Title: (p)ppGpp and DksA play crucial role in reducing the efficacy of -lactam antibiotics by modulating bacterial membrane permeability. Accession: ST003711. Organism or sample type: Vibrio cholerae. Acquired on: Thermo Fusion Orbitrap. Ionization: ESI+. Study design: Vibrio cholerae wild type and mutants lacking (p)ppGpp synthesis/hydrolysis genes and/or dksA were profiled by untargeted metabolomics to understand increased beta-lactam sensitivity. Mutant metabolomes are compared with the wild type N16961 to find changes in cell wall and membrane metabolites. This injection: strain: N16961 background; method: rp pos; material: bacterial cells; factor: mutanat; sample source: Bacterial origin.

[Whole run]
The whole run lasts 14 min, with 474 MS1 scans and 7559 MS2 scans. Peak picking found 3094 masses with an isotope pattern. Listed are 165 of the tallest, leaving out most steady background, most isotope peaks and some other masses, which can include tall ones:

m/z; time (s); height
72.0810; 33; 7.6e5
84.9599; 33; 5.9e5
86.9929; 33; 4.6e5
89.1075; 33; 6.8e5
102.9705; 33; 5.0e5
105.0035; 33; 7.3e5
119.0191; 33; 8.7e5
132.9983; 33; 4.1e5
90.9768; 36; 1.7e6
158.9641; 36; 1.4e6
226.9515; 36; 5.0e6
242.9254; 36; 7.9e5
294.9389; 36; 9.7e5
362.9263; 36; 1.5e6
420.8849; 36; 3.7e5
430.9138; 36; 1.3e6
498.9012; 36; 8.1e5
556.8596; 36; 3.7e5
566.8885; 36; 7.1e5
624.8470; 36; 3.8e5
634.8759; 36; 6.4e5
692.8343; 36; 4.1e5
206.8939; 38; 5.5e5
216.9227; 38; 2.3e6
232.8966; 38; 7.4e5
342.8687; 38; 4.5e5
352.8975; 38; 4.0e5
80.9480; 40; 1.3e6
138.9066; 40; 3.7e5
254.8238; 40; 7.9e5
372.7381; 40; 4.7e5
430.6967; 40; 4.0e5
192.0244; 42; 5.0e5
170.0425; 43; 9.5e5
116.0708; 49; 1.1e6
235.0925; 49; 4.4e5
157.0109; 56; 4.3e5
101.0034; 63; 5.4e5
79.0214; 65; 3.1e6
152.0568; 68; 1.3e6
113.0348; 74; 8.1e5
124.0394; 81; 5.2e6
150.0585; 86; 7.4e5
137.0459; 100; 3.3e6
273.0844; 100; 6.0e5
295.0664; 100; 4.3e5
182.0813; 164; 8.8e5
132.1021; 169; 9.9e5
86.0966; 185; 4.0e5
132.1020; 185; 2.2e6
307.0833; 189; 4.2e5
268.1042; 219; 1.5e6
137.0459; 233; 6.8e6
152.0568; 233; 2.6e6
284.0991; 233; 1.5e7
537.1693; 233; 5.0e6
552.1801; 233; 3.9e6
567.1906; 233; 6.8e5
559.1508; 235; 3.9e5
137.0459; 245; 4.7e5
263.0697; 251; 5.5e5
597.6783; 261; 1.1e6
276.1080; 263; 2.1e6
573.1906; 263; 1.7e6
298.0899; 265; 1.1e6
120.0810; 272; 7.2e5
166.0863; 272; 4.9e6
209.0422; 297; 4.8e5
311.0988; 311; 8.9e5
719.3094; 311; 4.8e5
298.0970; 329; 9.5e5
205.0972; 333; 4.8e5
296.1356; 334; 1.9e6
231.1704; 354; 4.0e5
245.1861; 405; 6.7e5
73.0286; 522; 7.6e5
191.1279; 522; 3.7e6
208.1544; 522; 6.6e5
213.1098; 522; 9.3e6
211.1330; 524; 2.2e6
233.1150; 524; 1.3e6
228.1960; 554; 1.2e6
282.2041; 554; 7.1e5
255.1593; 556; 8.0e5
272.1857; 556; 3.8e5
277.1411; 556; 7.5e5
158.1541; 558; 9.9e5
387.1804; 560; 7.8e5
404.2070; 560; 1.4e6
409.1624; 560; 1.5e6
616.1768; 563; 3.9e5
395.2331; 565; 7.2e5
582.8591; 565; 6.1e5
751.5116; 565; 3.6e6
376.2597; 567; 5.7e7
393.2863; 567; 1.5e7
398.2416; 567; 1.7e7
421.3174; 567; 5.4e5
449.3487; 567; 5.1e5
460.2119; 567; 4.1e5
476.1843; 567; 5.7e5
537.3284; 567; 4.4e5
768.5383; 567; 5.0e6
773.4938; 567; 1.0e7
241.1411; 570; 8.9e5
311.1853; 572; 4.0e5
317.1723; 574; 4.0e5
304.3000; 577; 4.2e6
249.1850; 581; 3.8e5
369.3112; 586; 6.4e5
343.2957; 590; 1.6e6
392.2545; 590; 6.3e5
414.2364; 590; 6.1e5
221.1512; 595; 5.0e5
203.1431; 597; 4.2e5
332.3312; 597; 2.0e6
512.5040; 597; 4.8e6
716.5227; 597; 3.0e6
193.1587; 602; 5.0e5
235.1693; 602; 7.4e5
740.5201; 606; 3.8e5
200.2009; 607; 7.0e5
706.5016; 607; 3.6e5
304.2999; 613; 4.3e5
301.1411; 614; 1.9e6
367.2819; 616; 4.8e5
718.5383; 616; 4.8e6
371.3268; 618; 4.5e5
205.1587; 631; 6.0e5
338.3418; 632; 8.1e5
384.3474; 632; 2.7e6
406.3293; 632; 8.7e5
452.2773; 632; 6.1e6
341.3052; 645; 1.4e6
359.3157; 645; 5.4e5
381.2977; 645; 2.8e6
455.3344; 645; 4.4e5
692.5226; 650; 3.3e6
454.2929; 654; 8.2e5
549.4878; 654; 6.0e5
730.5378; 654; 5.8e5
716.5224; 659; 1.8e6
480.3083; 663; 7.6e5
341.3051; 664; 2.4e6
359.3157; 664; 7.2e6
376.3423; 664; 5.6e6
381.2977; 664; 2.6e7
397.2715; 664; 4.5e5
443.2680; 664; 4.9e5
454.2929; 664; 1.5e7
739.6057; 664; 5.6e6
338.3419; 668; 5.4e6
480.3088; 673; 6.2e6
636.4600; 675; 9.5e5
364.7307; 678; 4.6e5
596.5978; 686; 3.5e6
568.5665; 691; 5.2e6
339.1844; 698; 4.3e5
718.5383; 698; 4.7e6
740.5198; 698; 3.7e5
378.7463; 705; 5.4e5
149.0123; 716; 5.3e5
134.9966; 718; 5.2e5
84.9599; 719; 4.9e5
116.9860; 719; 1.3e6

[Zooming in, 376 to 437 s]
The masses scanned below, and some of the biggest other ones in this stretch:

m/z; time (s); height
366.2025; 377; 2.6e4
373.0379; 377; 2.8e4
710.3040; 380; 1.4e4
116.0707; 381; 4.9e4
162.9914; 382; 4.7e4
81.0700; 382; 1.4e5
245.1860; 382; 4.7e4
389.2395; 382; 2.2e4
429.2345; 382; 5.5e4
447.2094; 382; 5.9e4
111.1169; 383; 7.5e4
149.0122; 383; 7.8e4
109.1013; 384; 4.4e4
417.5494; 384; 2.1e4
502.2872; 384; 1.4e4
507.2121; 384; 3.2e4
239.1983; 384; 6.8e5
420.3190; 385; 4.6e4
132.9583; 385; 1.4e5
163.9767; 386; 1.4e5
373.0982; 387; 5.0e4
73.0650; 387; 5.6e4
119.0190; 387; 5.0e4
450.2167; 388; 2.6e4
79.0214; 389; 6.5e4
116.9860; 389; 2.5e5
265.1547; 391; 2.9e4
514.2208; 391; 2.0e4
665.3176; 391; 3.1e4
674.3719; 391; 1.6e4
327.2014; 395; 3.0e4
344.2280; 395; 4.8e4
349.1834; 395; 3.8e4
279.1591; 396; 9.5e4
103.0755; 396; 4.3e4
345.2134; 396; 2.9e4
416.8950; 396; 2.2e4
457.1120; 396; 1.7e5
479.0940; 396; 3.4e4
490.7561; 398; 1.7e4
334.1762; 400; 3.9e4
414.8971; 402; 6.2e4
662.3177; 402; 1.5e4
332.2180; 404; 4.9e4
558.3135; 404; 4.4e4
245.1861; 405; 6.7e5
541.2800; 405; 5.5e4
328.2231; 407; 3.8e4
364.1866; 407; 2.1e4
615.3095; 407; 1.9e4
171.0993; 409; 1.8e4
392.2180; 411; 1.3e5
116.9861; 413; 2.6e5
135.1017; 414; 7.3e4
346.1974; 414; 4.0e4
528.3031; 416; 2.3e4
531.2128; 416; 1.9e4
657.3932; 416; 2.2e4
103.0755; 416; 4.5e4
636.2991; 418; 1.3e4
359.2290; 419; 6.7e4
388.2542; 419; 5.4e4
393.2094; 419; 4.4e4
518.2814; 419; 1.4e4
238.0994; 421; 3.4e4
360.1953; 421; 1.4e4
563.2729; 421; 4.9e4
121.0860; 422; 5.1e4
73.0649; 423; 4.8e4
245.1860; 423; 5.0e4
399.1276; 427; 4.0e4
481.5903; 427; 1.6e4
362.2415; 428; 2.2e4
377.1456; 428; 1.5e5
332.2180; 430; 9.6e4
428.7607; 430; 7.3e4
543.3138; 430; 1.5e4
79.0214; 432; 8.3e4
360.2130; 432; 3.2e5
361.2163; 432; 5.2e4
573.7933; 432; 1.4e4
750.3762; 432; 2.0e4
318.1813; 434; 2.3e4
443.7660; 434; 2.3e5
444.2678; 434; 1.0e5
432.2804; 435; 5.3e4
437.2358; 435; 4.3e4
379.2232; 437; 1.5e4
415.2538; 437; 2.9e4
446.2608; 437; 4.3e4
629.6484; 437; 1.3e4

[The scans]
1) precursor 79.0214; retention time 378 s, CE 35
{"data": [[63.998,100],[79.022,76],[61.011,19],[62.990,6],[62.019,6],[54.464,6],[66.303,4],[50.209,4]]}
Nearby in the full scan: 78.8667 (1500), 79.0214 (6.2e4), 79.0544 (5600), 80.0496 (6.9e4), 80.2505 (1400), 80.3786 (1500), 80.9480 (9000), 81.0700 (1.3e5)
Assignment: Best structure, with high confidence: Dimethyl sulfoxide, C[S+](C)[O-] (C2H6OS, [M+H]+).
Possible structures for C2H6OS [M+H]+ (probability): Dimethyl sulfoxide, C[S+](C)[O-] 90% | not listed 10%
Assigned peaks: 79.022 C2H7OS+ precursor | 62.990 CH3OS+ loss of CH4 | 61.011 C2H5S+ loss of H2O

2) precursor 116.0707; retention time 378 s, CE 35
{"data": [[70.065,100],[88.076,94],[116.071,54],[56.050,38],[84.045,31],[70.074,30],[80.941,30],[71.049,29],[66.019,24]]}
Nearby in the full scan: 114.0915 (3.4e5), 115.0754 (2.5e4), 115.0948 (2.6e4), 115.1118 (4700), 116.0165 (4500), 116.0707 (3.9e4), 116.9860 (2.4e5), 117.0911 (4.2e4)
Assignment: Ion C5H10NO2+, likely [M+H]+ of C5H9NO2; structure open.
Assigned peaks: 116.071 C5H10NO2+ precursor | 88.076 C4H10NO+ loss of CO | 84.045 C4H6NO+ loss of CH4O | 71.049 C4H7O+ loss of CH3NO | 70.065 C4H8N+ loss of CH2O2 | 56.050 C3H6N+ loss of C2H4O2

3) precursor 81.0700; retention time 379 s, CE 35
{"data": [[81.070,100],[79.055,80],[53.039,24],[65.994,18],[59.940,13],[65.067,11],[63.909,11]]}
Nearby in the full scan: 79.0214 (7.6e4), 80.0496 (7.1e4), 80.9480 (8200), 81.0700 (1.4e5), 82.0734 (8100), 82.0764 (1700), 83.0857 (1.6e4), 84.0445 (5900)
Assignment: The ion is C6H9+. A better scan would help confirm this.

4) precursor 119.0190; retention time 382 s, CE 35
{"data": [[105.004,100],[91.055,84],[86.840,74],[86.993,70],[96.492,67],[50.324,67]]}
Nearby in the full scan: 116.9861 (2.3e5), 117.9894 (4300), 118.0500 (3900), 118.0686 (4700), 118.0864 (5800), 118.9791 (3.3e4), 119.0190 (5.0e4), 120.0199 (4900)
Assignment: Probably not a sample metabolite as such: magnesium adduct ion, MgC2H7O4+.

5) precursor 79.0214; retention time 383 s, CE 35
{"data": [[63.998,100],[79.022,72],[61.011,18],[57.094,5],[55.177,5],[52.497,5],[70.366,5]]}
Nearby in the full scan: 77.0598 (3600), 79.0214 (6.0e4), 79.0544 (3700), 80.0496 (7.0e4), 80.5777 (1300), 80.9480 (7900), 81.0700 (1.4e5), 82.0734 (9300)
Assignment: Best structure, with high confidence: Dimethyl sulfoxide, C[S+](C)[O-] (C2H6OS, [M+H]+).
Possible structures for C2H6OS [M+H]+ (probability): Dimethyl sulfoxide, C[S+](C)[O-] 90% | not listed 10%
Assigned peaks: 79.022 C2H7OS+ precursor | 61.011 C2H5S+ loss of H2O

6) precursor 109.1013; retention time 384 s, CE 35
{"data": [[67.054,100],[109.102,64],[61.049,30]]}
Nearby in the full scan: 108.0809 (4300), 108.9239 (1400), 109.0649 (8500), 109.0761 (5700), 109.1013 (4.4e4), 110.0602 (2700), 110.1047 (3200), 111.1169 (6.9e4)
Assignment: The ion is C8H13+. A better scan would help confirm this.
Assigned peaks: 109.102 C8H13+ precursor | 67.054 C5H7+ loss of C3H6

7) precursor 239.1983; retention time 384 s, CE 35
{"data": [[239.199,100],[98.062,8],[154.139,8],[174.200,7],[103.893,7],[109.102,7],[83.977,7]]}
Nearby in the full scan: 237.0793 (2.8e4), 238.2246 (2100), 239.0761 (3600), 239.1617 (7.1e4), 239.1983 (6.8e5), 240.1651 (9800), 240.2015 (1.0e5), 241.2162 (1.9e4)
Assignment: Tentative composition C13H28NaO2+. This ion alone may not settle the call.

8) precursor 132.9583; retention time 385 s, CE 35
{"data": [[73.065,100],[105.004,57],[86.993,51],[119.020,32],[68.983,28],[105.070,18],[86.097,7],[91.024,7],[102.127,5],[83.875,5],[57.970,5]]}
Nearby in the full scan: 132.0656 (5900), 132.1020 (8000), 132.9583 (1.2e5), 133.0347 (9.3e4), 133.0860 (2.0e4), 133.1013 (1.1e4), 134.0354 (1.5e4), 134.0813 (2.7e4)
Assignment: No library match. Formula: undetermined. The spectrum may be mixed.

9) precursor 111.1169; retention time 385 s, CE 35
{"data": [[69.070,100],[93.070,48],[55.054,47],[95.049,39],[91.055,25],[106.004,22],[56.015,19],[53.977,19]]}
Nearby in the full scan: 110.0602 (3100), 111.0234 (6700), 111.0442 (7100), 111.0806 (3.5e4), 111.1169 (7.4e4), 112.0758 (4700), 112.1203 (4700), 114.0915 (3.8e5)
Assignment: The ion is C8H15+.

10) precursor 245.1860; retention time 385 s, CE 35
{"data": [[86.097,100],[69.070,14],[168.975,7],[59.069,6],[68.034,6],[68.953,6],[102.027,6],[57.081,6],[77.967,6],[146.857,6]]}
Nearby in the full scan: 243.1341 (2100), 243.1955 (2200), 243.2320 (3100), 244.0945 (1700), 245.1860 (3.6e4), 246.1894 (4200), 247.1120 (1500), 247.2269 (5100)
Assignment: Tentative composition C12H25N2O3+. Likely class: Carboxylic acids and derivatives.
Possible structures for C12H24N2O3 [M+H]+ (probability): H-Leu-Ile-OH, CCC(C)C(NC(=O)C(N)CC(C)C)C(=O)O 13% | Leucylleucine, CC(C)CC(N)C(=O)NC(CC(C)C)C(=O)O 5% | H-Ile-Leu-OH, CCC(C)C(N)C(=O)NC(CC(C)C)C(=O)O 4% | not listed 78%
Assigned peaks: 86.097 C5H12N+ | 69.070 C5H9+

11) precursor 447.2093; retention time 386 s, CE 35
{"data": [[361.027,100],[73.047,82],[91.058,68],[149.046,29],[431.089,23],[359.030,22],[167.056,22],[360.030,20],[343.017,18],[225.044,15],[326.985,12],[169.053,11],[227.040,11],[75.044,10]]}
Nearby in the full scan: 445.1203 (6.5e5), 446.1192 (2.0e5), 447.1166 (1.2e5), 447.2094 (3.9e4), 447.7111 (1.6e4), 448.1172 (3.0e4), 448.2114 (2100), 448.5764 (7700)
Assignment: Reads as multiply charged ion. This ion alone may not settle the call. The spectrum may be mixed.

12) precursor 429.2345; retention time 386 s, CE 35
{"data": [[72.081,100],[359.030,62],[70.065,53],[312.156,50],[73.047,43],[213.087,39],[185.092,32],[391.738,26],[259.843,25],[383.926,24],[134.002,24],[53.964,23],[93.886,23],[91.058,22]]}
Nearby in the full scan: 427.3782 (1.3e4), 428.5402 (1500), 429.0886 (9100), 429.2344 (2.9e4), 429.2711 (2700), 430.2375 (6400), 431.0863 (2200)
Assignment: Tentative composition C19H33N4O7+. Some main peaks are unassigned, so the spectrum may be mixed.

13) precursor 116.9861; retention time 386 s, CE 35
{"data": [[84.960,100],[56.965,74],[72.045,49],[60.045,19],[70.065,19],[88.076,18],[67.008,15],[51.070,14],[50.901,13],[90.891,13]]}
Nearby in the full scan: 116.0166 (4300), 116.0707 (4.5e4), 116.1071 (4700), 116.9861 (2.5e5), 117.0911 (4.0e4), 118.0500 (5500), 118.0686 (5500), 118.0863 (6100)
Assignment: Reads as inorganic or metal-containing ion. A better scan would help confirm this.

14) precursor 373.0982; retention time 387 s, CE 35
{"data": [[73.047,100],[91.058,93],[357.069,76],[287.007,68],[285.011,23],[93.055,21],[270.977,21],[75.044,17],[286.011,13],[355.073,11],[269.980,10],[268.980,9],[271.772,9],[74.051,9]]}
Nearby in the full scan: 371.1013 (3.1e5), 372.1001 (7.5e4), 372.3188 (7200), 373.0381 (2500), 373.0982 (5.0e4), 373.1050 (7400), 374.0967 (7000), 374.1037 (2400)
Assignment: Reads as siloxane background ion.

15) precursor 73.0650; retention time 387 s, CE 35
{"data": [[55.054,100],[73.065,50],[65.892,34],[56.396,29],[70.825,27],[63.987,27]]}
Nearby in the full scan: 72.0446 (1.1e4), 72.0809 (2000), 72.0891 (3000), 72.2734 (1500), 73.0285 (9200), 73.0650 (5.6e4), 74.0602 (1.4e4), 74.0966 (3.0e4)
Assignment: The ion is C4H9O+.

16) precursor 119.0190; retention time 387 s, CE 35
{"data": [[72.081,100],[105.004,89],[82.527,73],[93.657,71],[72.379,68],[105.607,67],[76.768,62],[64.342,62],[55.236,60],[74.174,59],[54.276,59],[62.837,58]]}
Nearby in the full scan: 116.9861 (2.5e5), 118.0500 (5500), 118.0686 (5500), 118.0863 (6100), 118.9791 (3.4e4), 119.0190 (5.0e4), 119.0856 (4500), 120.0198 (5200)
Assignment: Probably not a sample metabolite as such: magnesium adduct ion, MgC2H7O4+. A better scan would help confirm this.

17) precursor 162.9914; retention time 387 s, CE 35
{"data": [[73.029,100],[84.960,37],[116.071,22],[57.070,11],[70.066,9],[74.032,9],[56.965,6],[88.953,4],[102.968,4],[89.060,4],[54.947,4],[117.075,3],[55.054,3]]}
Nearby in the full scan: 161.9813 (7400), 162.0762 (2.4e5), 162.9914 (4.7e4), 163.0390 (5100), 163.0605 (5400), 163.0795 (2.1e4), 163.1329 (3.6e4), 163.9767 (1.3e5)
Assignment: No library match. Formula: undetermined. The spectrum may be mixed.

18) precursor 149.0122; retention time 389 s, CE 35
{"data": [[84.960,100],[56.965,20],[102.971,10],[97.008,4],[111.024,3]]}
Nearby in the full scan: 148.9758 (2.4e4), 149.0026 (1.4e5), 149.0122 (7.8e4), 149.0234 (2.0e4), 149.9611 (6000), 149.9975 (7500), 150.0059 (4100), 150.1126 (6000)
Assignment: Probably not a sample metabolite as such: calcium adduct ion, CaC3H9O4+. The spectrum may be mixed.

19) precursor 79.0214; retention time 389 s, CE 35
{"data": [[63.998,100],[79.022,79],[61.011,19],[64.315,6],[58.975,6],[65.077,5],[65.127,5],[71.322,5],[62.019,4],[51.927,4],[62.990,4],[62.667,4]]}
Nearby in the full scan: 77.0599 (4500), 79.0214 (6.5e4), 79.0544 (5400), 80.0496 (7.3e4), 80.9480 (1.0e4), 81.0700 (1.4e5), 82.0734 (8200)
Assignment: Likely Dimethyl sulfoxide, C[S+](C)[O-] (C2H6OS, [M+H]+). A better scan would help confirm this.
Possible structures for C2H6OS [M+H]+ (probability): Dimethyl sulfoxide, C[S+](C)[O-] 84% | not listed 16%
Assigned peaks: 79.022 C2H7OS+ precursor | 62.990 CH3OS+ loss of CH4 | 61.011 C2H5S+ loss of H2O

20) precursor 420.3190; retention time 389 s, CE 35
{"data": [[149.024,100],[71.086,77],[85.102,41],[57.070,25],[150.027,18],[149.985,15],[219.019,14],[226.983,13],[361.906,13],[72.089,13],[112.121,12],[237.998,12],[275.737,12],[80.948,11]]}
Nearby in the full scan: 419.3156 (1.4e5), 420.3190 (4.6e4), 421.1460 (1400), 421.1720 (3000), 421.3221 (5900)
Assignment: Tentatively Diisononyl phthalate, CC(C)CCCCCCOC(=O)c1ccccc1C(=O)OCCCCCCC(C)C or a related isomer (C26H42O4, [M+H]+). Likely class: Benzene and substituted derivatives. The selected precursor is its M+1 isotope peak.

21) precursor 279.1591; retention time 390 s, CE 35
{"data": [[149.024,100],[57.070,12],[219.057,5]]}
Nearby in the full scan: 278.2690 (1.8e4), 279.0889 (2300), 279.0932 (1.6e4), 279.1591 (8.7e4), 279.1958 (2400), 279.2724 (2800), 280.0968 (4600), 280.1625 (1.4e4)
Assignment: [M+H]+ of C16H22O4; probably Dibutyl phthalate, CCCCOC(=O)c1ccccc1C(=O)OCCCC or a near isomer. Likely class: Benzene and substituted derivatives.
Assigned peaks: 149.024 C8H5O3+ | 57.070 C4H9+

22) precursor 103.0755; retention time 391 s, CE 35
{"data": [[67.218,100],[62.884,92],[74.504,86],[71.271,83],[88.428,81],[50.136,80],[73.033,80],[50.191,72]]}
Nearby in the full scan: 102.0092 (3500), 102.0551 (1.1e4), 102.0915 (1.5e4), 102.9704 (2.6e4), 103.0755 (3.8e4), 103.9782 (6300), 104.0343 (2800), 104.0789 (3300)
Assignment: Tentative composition C5H11O2+. A better scan would help confirm this. Some main peaks are unassigned, so the spectrum may be mixed.

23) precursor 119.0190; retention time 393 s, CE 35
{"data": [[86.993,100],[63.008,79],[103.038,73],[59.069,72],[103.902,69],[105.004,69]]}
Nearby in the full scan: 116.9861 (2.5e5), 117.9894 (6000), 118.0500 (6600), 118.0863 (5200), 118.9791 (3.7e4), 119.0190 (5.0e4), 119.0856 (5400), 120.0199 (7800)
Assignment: Probably not a sample metabolite as such: magnesium adduct ion, MgC3H6NONa+. The spectrum may be mixed.

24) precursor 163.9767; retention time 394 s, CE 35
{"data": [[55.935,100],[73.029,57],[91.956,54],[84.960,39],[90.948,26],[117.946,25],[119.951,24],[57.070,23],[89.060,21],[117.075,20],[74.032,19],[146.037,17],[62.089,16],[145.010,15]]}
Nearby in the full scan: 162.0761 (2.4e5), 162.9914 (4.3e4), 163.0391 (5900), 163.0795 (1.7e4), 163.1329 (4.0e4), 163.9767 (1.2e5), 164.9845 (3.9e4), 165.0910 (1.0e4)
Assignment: Reads as inorganic or metal-containing ion.

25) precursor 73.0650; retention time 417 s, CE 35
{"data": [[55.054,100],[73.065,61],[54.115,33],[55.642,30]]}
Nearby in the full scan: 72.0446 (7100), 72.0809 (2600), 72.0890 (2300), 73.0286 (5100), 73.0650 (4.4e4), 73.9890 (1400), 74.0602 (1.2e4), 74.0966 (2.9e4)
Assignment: Ion C4H9O+, likely [M+H]+ of C4H8O; structure open. Likely class: Organooxygen compounds. A better scan would help confirm this.
Possible structures for C4H8O [M+H]+ (probability): Butanone, CCC(C)=O 42% | 2-methylpropanal, CC(C)C=O 10% | not listed 48%
Assigned peaks: 73.065 C4H9O+ precursor | 55.054 C4H7+ loss of H2O

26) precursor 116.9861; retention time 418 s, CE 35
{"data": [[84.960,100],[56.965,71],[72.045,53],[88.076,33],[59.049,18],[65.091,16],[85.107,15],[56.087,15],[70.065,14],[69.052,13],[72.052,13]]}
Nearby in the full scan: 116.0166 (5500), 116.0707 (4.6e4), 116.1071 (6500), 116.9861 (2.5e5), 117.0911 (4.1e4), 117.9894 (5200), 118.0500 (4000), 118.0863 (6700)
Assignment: Reads as inorganic or metal-containing ion. A better scan would help confirm this.

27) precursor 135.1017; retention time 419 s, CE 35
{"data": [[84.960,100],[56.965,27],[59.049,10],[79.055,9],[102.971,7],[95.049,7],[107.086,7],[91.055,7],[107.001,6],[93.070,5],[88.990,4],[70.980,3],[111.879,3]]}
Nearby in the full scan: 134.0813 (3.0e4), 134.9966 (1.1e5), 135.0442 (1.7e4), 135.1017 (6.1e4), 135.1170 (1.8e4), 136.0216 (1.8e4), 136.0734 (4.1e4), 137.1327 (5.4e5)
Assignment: Tentative composition C6H15O3+. Some main peaks are unassigned, so the spectrum may be mixed. The spectrum may be mixed.

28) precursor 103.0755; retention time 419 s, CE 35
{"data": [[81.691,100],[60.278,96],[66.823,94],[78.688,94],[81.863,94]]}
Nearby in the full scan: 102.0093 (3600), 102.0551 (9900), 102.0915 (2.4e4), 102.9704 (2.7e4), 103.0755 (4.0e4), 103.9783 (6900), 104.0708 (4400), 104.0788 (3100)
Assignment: Tentative composition C5H11O2+. A better scan would help confirm this. Some main peaks are unassigned, so the spectrum may be mixed.

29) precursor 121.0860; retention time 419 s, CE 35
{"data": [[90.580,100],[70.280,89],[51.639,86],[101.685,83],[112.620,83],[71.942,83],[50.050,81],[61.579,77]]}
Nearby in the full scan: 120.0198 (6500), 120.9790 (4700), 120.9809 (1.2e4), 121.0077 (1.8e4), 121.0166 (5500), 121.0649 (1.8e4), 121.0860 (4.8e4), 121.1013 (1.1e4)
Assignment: Tentative composition C5H13O3+. A better scan would help confirm this. Some main peaks are unassigned, so the spectrum may be mixed. The spectrum may be mixed.

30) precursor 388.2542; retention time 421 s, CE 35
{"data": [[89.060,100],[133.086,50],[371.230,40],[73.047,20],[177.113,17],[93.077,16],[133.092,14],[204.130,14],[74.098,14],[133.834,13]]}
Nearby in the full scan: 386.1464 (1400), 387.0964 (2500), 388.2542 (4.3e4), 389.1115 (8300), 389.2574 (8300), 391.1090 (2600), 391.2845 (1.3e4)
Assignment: Likely Octaethylene glycol, OCCOCCOCCOCCOCCOCCOCCOCCO (C16H34O9, [M+NH4]+). Likely class: Organooxygen compounds.
Possible structures for C16H34O9 [M+NH4]+ (probability): Octaethylene glycol, OCCOCCOCCOCCOCCOCCOCCOCCO 87% | not listed 13%
Assigned peaks: 371.230 C16H35O9+ loss of NH3 | 177.113 C8H17O4+ (piece *CCOCCOCCOCCO) | 133.086 C6H13O3+ (piece *CCOCCOCCO) | 89.060 C4H9O2+ (piece *CCOCCO)

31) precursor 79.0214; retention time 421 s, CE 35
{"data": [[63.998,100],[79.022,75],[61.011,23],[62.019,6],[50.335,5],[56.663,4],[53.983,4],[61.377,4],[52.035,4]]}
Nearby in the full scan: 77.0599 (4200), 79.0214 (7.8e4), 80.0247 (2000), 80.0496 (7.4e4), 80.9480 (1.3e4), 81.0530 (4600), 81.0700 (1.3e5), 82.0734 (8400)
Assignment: Best structure, with high confidence: Dimethyl sulfoxide, C[S+](C)[O-] (C2H6OS, [M+H]+).
Possible structures for C2H6OS [M+H]+ (probability): Dimethyl sulfoxide, C[S+](C)[O-] 90% | not listed 10%
Assigned peaks: 79.022 C2H7OS+ precursor | 61.011 C2H5S+ loss of H2O

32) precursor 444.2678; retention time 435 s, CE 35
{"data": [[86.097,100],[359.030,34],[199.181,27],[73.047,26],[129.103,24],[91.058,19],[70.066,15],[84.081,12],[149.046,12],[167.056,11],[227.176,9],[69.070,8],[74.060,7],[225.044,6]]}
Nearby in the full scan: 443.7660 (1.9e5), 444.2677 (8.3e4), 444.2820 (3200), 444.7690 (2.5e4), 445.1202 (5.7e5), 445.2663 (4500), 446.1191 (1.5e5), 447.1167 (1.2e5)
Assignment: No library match. Formula: undetermined. Fragments with one fitting formula: 149.046 C5H9O5+, 129.103 C6H13N2O+, 86.097 C5H12N+, 84.081 C5H10N+, 74.060 C3H8NO+, 70.066 C4H8N+, 69.070 C5H9+. The spectrum may be mixed.

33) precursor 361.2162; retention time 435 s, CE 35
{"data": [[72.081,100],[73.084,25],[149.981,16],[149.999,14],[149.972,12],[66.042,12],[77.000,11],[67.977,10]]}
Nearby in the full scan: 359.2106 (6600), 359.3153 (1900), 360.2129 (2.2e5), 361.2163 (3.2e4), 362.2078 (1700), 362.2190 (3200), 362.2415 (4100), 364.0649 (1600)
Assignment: The ion is C16H30N3O6+. The selected precursor is its M+1 isotope peak.

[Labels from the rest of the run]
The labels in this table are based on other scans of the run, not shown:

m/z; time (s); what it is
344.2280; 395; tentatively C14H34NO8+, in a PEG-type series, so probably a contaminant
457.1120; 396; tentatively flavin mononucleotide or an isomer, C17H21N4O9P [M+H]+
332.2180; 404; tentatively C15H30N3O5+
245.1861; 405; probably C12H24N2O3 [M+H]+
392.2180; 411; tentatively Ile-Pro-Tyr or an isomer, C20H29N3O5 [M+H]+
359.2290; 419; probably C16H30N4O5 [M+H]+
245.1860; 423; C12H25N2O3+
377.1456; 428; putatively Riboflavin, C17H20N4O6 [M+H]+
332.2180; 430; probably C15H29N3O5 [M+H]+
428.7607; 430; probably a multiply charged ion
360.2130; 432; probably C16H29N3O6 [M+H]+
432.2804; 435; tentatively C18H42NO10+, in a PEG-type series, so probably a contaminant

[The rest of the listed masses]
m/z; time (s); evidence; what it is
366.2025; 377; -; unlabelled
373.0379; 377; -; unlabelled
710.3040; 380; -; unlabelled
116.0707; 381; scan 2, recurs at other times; probably C5H9NO2 [M+H]+ (perhaps background, or a peak's tail)
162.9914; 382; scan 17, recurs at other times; unlabelled (perhaps background, or a peak's tail)
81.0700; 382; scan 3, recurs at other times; probably C6H9+ (perhaps background, or a peak's tail)
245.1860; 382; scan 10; tentatively C12H25N2O3+
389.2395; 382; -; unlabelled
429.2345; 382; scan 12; tentatively C19H33N4O7+ (the spectrum may be mixed)
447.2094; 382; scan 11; probably a multiply charged ion
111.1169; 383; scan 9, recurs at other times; probably C8H15+ (perhaps background, or a peak's tail)
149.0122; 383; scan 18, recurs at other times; probably a calcium adduct ion (perhaps background, or a peak's tail)
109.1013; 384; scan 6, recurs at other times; probably C8H13+ (perhaps background, or a peak's tail)
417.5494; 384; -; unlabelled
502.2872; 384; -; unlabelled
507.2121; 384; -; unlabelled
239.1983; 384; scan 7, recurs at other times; tentatively C13H28NaO2+ (perhaps background, or a peak's tail)
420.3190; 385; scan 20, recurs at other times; perhaps an isotope peak of C26H43O4+ (perhaps background, or a peak's tail)
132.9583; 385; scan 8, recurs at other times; unlabelled (perhaps background, or a peak's tail)
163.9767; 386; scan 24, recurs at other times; probably an inorganic or metal-containing ion (perhaps background, or a peak's tail)
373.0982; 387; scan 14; probably a siloxane background ion
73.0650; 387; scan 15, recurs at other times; probably C4H9O+ (perhaps background, or a peak's tail)
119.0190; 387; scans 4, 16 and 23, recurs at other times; probably a magnesium adduct ion (perhaps background, or a peak's tail)
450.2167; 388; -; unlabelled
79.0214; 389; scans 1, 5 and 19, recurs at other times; Dimethyl sulfoxide, C2H6OS [M+H]+, usually a lab contaminant (perhaps background, or a peak's tail)
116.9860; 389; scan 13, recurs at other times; probably an inorganic or metal-containing ion (perhaps background, or a peak's tail)
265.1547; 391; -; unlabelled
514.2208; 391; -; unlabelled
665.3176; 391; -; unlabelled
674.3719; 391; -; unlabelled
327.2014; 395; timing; probably [M+H]+ of the molecule that gives 344.2280 (tentatively C14H30O8), in a PEG-type series, so probably a contaminant
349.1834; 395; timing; probably [M+Na]+ of the molecule that gives 344.2280 (tentatively C14H30O8), in a PEG-type series, so probably a contaminant
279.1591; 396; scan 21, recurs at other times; likely Dibutyl phthalate or an isomer, C16H22O4 [M+H]+, usually a lab contaminant (perhaps background, or a peak's tail)
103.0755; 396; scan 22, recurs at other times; tentatively C5H11O2+ (the spectrum may be mixed) (perhaps background, or a peak's tail)
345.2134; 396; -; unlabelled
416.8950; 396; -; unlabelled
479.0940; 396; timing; probably [M+Na]+ of the molecule that gives 457.1120 (tentatively flavin mononucleotide or an isomer)
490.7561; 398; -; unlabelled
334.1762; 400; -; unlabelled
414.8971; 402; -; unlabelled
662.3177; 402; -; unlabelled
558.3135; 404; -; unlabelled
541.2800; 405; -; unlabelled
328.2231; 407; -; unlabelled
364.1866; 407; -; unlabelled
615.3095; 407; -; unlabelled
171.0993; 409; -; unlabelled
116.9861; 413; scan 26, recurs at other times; probably an inorganic or metal-containing ion (perhaps background, or a peak's tail)
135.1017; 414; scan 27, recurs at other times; tentatively C6H15O3+ (the spectrum may be mixed) (perhaps background, or a peak's tail)
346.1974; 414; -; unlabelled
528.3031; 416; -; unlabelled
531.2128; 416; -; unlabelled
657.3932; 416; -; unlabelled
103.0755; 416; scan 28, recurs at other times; tentatively C5H11O2+ (the spectrum may be mixed) (perhaps background, or a peak's tail)
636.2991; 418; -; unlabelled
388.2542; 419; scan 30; likely Octaethylene glycol, C16H34O9 [M+NH4]+, usually a lab contaminant
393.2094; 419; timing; probably [M+Na]+ of the molecule that gives 388.2542 (likely Octaethylene glycol), usually a lab contaminant
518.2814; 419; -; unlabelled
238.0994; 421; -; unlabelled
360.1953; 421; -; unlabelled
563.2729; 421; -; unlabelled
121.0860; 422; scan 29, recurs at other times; tentatively C5H13O3+ (the spectrum may be mixed) (perhaps background, or a peak's tail)
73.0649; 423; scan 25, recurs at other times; probably C4H8O [M+H]+ (perhaps background, or a peak's tail)
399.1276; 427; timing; probably [M+Na]+ of the molecule that gives 377.1456 (putatively Riboflavin)
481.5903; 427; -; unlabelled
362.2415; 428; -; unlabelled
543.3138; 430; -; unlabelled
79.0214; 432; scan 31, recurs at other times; Dimethyl sulfoxide, C2H6OS [M+H]+, usually a lab contaminant (perhaps background, or a peak's tail)
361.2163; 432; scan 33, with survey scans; probably an isotope peak of 360.2130
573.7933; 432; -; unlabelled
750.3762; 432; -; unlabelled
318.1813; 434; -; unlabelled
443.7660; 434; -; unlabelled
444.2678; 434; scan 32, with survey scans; probably an isotope peak of 443.7660
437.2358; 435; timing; probably [M+Na]+ of the molecule that gives 432.2804 (tentatively C18H38O10), in a PEG-type series, so probably a contaminant
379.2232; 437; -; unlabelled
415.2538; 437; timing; probably [M+H]+ of the molecule that gives 432.2804 (tentatively C18H38O10), in a PEG-type series, so probably a contaminant
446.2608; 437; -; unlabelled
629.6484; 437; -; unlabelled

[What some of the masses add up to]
- At 395 s, 3 masses probably come from one molecule, C14H30O8, in a PEG-type series, so probably a contaminant: 344.2280 [M+NH4]+, 327.2014 [M+H]+ and 349.1834 [M+Na]+.
- At 396 s, 2 masses probably come from one molecule, tentatively flavin mononucleotide or an isomer (C17H21N4O9P): 457.1120 [M+H]+ and 479.0940 [M+Na]+.
- At 419 s, 2 masses probably come from one molecule, likely Octaethylene glycol (C16H34O9), usually a lab contaminant: 388.2542 [M+NH4]+ and 393.2094 [M+Na]+.
- At 428 s, 2 masses probably come from one molecule, putatively Riboflavin (C17H20N4O6): 377.1456 [M+H]+ and 399.1276 [M+Na]+.
- At 435 s, 3 masses probably come from one molecule, C18H38O10, in a PEG-type series, so probably a contaminant: 432.2804 [M+NH4]+, 415.2538 [M+H]+ and 437.2358 [M+Na]+.